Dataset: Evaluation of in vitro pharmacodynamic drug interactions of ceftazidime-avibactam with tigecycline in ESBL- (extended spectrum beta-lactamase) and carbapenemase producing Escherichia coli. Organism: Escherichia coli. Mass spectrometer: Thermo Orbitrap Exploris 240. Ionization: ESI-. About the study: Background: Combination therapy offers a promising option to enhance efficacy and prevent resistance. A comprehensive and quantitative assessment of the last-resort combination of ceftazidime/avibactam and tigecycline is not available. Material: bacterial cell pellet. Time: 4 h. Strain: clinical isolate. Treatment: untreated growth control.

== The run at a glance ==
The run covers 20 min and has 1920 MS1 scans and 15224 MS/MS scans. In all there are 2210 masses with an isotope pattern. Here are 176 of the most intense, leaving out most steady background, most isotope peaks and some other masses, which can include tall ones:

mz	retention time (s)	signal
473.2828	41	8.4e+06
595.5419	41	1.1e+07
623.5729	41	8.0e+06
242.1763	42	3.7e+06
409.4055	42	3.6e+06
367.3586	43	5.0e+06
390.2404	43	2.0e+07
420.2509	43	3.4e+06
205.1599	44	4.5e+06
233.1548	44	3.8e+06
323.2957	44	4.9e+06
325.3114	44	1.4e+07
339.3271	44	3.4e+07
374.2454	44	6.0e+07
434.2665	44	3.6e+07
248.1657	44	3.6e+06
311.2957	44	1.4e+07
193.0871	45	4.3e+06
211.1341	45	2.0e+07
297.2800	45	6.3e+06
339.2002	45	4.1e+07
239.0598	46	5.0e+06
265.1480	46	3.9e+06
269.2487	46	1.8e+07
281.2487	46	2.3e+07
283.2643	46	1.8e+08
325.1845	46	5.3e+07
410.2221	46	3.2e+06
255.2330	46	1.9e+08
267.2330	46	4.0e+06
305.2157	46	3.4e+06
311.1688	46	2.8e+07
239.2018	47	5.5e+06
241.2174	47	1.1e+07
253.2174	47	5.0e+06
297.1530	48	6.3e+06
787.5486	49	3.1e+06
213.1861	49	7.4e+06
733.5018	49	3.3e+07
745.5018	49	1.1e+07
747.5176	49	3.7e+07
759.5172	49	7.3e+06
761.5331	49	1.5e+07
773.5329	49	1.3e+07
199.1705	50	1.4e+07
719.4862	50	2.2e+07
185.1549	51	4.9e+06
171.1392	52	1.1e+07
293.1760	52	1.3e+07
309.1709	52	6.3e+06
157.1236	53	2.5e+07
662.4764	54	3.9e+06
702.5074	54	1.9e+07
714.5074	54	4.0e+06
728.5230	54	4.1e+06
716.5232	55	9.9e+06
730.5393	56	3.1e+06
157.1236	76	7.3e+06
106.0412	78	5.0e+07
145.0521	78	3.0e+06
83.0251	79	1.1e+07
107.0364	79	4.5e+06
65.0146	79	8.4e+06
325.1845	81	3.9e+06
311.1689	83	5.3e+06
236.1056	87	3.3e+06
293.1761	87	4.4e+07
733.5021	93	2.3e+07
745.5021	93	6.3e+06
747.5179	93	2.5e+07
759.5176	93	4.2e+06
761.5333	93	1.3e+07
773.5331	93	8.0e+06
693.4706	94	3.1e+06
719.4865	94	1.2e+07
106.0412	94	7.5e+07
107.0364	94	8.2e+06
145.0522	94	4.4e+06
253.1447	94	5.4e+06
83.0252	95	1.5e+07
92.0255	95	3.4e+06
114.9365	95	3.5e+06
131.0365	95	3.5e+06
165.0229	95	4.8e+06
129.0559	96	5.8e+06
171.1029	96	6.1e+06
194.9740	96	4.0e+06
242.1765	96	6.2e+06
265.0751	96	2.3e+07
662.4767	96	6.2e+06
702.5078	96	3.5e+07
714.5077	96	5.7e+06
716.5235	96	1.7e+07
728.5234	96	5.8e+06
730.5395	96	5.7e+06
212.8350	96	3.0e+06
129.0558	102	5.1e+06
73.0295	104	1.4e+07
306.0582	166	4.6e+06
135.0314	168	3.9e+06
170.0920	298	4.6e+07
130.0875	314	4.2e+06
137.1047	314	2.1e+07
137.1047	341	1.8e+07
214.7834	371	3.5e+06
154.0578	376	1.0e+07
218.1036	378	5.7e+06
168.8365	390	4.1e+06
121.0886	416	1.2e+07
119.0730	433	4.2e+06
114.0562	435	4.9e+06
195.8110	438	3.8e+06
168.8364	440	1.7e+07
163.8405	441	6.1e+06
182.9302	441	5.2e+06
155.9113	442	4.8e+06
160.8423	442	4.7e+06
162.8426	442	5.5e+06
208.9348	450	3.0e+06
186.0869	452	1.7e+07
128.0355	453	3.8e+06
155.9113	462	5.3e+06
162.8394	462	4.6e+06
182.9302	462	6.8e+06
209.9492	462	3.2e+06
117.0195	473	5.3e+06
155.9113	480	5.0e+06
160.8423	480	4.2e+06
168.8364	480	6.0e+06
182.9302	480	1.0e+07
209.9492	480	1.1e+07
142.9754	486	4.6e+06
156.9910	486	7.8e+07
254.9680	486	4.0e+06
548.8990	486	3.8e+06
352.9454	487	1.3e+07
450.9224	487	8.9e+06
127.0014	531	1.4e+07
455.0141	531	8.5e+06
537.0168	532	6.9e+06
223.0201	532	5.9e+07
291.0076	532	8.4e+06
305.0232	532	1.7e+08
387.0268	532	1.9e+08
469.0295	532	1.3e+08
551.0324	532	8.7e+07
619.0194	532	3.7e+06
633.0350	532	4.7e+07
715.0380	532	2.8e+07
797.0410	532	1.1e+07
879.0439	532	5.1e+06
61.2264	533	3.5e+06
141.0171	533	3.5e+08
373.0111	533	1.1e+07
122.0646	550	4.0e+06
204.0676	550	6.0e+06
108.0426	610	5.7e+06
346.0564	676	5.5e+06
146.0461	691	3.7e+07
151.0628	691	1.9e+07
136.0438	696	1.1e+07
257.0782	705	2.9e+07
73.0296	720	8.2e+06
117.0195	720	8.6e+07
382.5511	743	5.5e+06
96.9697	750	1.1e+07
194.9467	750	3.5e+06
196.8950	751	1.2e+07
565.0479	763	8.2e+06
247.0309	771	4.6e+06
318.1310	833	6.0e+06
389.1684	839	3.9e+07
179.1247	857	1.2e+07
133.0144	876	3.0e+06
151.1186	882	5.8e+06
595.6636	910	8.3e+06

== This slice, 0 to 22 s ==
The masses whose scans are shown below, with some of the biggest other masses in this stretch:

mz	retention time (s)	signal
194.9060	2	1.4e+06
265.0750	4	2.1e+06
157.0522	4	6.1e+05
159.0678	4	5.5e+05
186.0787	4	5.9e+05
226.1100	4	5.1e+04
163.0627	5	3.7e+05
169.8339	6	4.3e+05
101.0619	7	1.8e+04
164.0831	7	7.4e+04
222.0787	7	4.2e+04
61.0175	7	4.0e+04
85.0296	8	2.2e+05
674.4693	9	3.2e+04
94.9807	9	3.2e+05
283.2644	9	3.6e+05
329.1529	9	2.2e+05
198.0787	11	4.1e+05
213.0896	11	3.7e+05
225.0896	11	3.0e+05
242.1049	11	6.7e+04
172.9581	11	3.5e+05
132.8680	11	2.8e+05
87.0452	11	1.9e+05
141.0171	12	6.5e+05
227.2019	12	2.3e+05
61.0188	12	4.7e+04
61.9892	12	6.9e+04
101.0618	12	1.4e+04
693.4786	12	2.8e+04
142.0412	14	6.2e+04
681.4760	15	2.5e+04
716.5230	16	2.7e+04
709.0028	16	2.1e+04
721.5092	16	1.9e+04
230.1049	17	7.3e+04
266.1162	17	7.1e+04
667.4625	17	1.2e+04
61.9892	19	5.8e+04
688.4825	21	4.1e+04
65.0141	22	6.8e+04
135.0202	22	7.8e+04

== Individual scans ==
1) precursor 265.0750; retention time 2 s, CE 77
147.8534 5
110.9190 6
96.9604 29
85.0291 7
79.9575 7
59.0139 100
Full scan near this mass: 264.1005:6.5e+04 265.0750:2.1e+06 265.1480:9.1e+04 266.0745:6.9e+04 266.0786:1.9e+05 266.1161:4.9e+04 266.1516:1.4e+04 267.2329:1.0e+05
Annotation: Tentative composition C10H17O6S-. This scan alone may not settle the call. (p = 0.87).
Peak assignments:
- 96.9604 HO4S-
- 85.0291 C4H5O2-
- 59.0139 C2H3O2-

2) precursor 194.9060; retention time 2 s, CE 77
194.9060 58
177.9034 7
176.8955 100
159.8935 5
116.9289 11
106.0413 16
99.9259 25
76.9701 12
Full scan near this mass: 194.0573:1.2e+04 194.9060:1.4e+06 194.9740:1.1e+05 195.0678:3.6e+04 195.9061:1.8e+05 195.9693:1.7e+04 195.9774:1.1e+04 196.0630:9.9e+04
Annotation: Likely inorganic or metal-containing ion. (p = 0.80)

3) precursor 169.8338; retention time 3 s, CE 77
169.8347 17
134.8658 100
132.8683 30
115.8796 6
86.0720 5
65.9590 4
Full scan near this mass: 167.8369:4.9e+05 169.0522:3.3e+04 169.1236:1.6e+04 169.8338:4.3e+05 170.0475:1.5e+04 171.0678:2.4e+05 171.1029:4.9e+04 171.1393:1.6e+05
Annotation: Likely inorganic or metal-containing ion. (p = 0.65)

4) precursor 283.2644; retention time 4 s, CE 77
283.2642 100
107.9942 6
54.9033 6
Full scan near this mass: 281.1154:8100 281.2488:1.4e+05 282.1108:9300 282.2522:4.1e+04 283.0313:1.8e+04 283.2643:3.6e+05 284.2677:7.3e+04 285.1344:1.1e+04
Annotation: Composition C18H35O2-; not identified further. This scan alone may not settle the call.

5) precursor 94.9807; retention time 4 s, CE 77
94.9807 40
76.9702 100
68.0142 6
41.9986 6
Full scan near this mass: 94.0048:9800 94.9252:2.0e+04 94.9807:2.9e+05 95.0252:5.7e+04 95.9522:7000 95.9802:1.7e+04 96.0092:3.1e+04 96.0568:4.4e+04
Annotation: Composition CH3O3S-; not identified further. This scan alone may not settle the call. (p = 0.98).
Peak assignments:
- 94.9807 CH3O3S- (precursor)
- 76.9702 CHO2S- (H2O lost)
Chance of each structure for CH4O3S [M-H]-:
- Methanesulfonic acid, CS(=O)(=O)O (22%)
- C=S(=O)(O)O (5%)
- hydroxymethanesulfinic acid, O=S(O)CO (3%)
- not listed (70%)

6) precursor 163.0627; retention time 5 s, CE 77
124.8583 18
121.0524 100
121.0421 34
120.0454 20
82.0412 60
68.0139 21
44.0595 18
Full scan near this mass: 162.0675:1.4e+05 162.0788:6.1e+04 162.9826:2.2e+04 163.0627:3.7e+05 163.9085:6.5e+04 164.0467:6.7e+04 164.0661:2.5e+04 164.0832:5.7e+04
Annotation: C7H7N4O-; most likely C7H8N4O as [M-H]-. No structure assigned. (p = 0.89).
Peak assignments:
- 121.0524 C5H5N4- (C2H2O lost)
- 82.0412 C3H4N3- (C4H3NO lost)
- 68.0139 C3H2NO- (C4H5N3 lost)
Chance of each structure for C7H8N4O [M-H]-:
- 2,5-dimethyl-1H-[1,2,4]triazolo[1,5-a]pyrimidin-7-one, Cc1cc(=O)n2[nH]c(C)nc2n1 (5%)
- N-(4-cyano-1-methylpyrazol-5-yl)acetamide, CC(=O)Nc1c(C#N)cnn1C (4%)
- CC(=O)Nc1cc(C)nn1C#N (in silico) (3%)
- not listed (88%)

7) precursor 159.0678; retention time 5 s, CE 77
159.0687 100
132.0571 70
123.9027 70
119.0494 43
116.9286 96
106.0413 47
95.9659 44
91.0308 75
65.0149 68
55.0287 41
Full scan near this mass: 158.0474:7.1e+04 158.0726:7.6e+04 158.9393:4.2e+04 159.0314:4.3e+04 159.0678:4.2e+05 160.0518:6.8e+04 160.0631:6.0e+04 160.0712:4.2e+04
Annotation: C8H7N4-; most likely C8H8N4 as [M-H]-. No structure assigned. (p = 0.74).
Peak assignments:
- 159.0687 C8H7N4- (precursor)
- 132.0571 C7H6N3- (HCN lost)
- 119.0494 C6H5N3-•
- 106.0413 C5H4N3- (C3H3N lost)
- 91.0308 C5H3N2- (C3H4N2 lost)
- 65.0149 C3HN2- (C5H6N2 lost)

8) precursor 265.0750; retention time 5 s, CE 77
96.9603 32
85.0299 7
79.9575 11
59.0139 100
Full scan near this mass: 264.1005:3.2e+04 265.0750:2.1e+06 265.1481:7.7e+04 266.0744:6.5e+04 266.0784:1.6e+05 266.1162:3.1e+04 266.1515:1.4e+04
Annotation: Tentative composition C10H17O6S-. This scan alone may not settle the call. (p = 0.87).
Peak assignments:
- 96.9603 HO4S-
- 85.0299 C4H5O2-
- 59.0139 C2H3O2-

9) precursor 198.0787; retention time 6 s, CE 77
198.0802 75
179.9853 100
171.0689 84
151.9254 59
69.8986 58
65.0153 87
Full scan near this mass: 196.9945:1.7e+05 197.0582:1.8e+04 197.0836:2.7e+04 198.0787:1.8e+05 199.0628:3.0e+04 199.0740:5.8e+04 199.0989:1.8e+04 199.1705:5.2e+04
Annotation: Composition C10H8N5-; not identified further. This scan alone may not settle the call.

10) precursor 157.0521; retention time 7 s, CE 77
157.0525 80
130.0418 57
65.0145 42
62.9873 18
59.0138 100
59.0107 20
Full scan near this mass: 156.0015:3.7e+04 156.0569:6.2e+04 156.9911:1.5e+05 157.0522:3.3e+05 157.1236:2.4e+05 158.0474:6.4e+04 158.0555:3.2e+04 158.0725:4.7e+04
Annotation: Composition C8H5N4-; not identified further. This scan alone may not settle the call. The spectrum may be mixed.

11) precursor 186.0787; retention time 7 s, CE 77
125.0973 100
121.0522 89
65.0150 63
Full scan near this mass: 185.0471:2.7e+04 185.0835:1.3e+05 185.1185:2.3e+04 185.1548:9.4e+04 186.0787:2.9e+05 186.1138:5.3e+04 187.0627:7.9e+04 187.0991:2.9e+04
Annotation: C9H8N5-; most likely C9H9N5 as [M-H]-. No structure assigned. This scan alone may not settle the call. (p = 0.82).
Peak assignments:
- 121.0522 C5H5N4- (C4H3N lost)
- 65.0150 C3HN2-
Chance of each structure for C9H9N5 [M-H]-:
- Cc1cc(N)n2nc(C)c(C#N)c2n1 (14%)
- 2-(2,7-diamino-1H-benzimidazol-4-yl)acetonitrile, N#CCc1ccc(N)c2[nH]c(N)nc12 (5%)
- 2-(2,7-diamino-3H-benzimidazol-5-yl)acetonitrile, N#CCc1cc(N)c2nc(N)[nH]c2c1 (4%)
- not listed (77%)

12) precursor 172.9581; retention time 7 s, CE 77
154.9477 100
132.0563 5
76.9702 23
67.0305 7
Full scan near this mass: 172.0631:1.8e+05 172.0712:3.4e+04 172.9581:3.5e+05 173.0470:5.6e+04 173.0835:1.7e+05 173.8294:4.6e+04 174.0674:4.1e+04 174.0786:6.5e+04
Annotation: Composition C2H5O5S2-; not identified further. This scan alone may not settle the call. (p = 0.91).
Peak assignments:
- 154.9477 C2H3O4S2- (H2O lost)
- 76.9702 CHO2S- (CH4O3S lost)

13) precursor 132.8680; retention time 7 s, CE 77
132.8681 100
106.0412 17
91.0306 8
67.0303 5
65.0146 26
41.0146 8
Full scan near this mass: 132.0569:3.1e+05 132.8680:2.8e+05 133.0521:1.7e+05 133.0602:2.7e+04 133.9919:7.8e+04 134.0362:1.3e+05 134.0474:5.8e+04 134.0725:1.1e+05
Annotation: Not annotated.

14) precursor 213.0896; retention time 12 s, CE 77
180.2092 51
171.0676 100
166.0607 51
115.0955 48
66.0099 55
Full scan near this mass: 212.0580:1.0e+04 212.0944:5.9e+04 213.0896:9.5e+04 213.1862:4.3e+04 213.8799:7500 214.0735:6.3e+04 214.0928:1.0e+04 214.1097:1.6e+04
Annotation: Tentative composition C10H9N6-. (p = 0.71).
Peak assignments:
- 171.0676 C9H7N4- (CH2N2 lost)
Chance of each structure for C10H10N6 [M-H]-:
- Cc1ccc2nc(N)nc-2c2[nH]c(N)nc12 (28%)
- not listed (72%)

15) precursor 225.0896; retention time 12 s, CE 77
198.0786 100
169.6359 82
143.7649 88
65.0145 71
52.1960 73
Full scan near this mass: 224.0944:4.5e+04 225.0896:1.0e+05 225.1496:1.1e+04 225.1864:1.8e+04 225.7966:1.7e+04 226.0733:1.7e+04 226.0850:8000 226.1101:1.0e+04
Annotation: C11H9N6-; most likely C11H10N6 as [M-H]-. No structure assigned. Some main peaks are unassigned, so the spectrum may be mixed.

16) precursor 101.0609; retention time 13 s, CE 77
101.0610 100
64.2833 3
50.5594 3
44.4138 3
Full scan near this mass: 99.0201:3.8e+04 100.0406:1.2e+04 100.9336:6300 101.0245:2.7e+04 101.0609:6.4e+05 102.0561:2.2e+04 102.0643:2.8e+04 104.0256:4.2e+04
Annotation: Tentative composition C5H9O2-. This scan alone may not settle the call.

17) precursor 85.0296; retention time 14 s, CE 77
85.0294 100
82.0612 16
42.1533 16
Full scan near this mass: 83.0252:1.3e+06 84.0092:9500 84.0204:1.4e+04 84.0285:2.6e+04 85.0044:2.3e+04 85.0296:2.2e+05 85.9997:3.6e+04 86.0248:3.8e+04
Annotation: Tentative composition C4H5O2-. This scan alone may not settle the call.

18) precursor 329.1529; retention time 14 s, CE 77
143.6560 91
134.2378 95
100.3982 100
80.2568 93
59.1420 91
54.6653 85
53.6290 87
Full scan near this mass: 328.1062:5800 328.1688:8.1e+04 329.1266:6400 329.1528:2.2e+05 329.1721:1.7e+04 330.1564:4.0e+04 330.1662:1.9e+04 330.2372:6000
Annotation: Tentative composition C17H26ClO4-. This scan alone may not settle the call. Some main peaks are unassigned, so the spectrum may be mixed.

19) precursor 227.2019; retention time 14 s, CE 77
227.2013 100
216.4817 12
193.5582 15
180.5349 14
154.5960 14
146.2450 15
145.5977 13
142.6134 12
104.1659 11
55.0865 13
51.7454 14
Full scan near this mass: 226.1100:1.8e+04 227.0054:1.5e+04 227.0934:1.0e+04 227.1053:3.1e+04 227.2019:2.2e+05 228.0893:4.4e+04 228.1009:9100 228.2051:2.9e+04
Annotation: Tentative composition C14H27O2-. This scan alone may not settle the call. Some main peaks are unassigned, so the spectrum may be mixed.

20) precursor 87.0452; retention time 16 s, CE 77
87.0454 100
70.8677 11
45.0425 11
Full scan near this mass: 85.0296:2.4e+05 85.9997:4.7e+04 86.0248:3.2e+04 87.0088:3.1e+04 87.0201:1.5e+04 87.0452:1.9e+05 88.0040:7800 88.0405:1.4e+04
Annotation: Tentative composition C4H7O2-. This scan alone may not settle the call.

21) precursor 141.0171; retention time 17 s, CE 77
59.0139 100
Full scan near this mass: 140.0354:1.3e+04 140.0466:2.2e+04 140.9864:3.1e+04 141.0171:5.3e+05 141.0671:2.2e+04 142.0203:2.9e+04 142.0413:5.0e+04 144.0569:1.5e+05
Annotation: Probably not a sample metabolite as such: salt cluster ion, C4H6O4Na-. This scan alone may not settle the call. (p = 0.95)

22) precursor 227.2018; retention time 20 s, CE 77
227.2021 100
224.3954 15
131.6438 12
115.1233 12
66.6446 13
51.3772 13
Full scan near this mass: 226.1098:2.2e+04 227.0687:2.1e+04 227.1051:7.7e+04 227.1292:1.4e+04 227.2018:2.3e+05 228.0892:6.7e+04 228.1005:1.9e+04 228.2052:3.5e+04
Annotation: Composition C14H27O2-; not identified further. This scan alone may not settle the call.

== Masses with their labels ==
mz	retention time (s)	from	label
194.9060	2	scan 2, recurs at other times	probably an inorganic or metal-containing ion (perhaps background, or a peak's tail)
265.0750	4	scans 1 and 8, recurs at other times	tentatively C10H17O6S- (perhaps background, or a peak's tail)
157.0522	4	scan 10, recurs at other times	probably C8H5N4- (the spectrum may be mixed) (perhaps background, or a peak's tail)
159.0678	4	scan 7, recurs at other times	probably C8H8N4 [M-H]- (perhaps background, or a peak's tail)
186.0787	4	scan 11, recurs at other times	probably C9H9N5 [M-H]- (perhaps background, or a peak's tail)
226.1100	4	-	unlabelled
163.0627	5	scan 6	probably C7H8N4O [M-H]-
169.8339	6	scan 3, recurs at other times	probably an inorganic or metal-containing ion (perhaps background, or a peak's tail)
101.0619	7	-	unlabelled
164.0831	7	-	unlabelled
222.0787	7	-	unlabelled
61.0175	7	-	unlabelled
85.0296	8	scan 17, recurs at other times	tentatively C4H5O2- (perhaps background, or a peak's tail)
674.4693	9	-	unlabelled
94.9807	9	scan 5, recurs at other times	probably CH3O3S- (perhaps background, or a peak's tail)
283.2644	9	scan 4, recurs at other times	probably C18H35O2- (perhaps background, or a peak's tail)
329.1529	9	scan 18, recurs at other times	tentatively C17H26ClO4- (the spectrum may be mixed) (perhaps background, or a peak's tail)
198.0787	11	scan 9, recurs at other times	probably C10H8N5- (perhaps background, or a peak's tail)
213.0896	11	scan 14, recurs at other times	tentatively C10H9N6- (perhaps background, or a peak's tail)
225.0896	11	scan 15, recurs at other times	probably C11H10N6 [M-H]- (the spectrum may be mixed) (perhaps background, or a peak's tail)
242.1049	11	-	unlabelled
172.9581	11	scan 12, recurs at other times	probably C2H5O5S2- (perhaps background, or a peak's tail)
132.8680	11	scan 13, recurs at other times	unlabelled (perhaps background, or a peak's tail)
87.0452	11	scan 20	tentatively C4H7O2-
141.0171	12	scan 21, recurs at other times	probably a salt cluster ion (perhaps background, or a peak's tail)
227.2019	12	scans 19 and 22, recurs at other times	tentatively C14H27O2- (the spectrum may be mixed) (perhaps background, or a peak's tail)
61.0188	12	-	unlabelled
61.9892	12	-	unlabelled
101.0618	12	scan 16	tentatively C5H9O2-
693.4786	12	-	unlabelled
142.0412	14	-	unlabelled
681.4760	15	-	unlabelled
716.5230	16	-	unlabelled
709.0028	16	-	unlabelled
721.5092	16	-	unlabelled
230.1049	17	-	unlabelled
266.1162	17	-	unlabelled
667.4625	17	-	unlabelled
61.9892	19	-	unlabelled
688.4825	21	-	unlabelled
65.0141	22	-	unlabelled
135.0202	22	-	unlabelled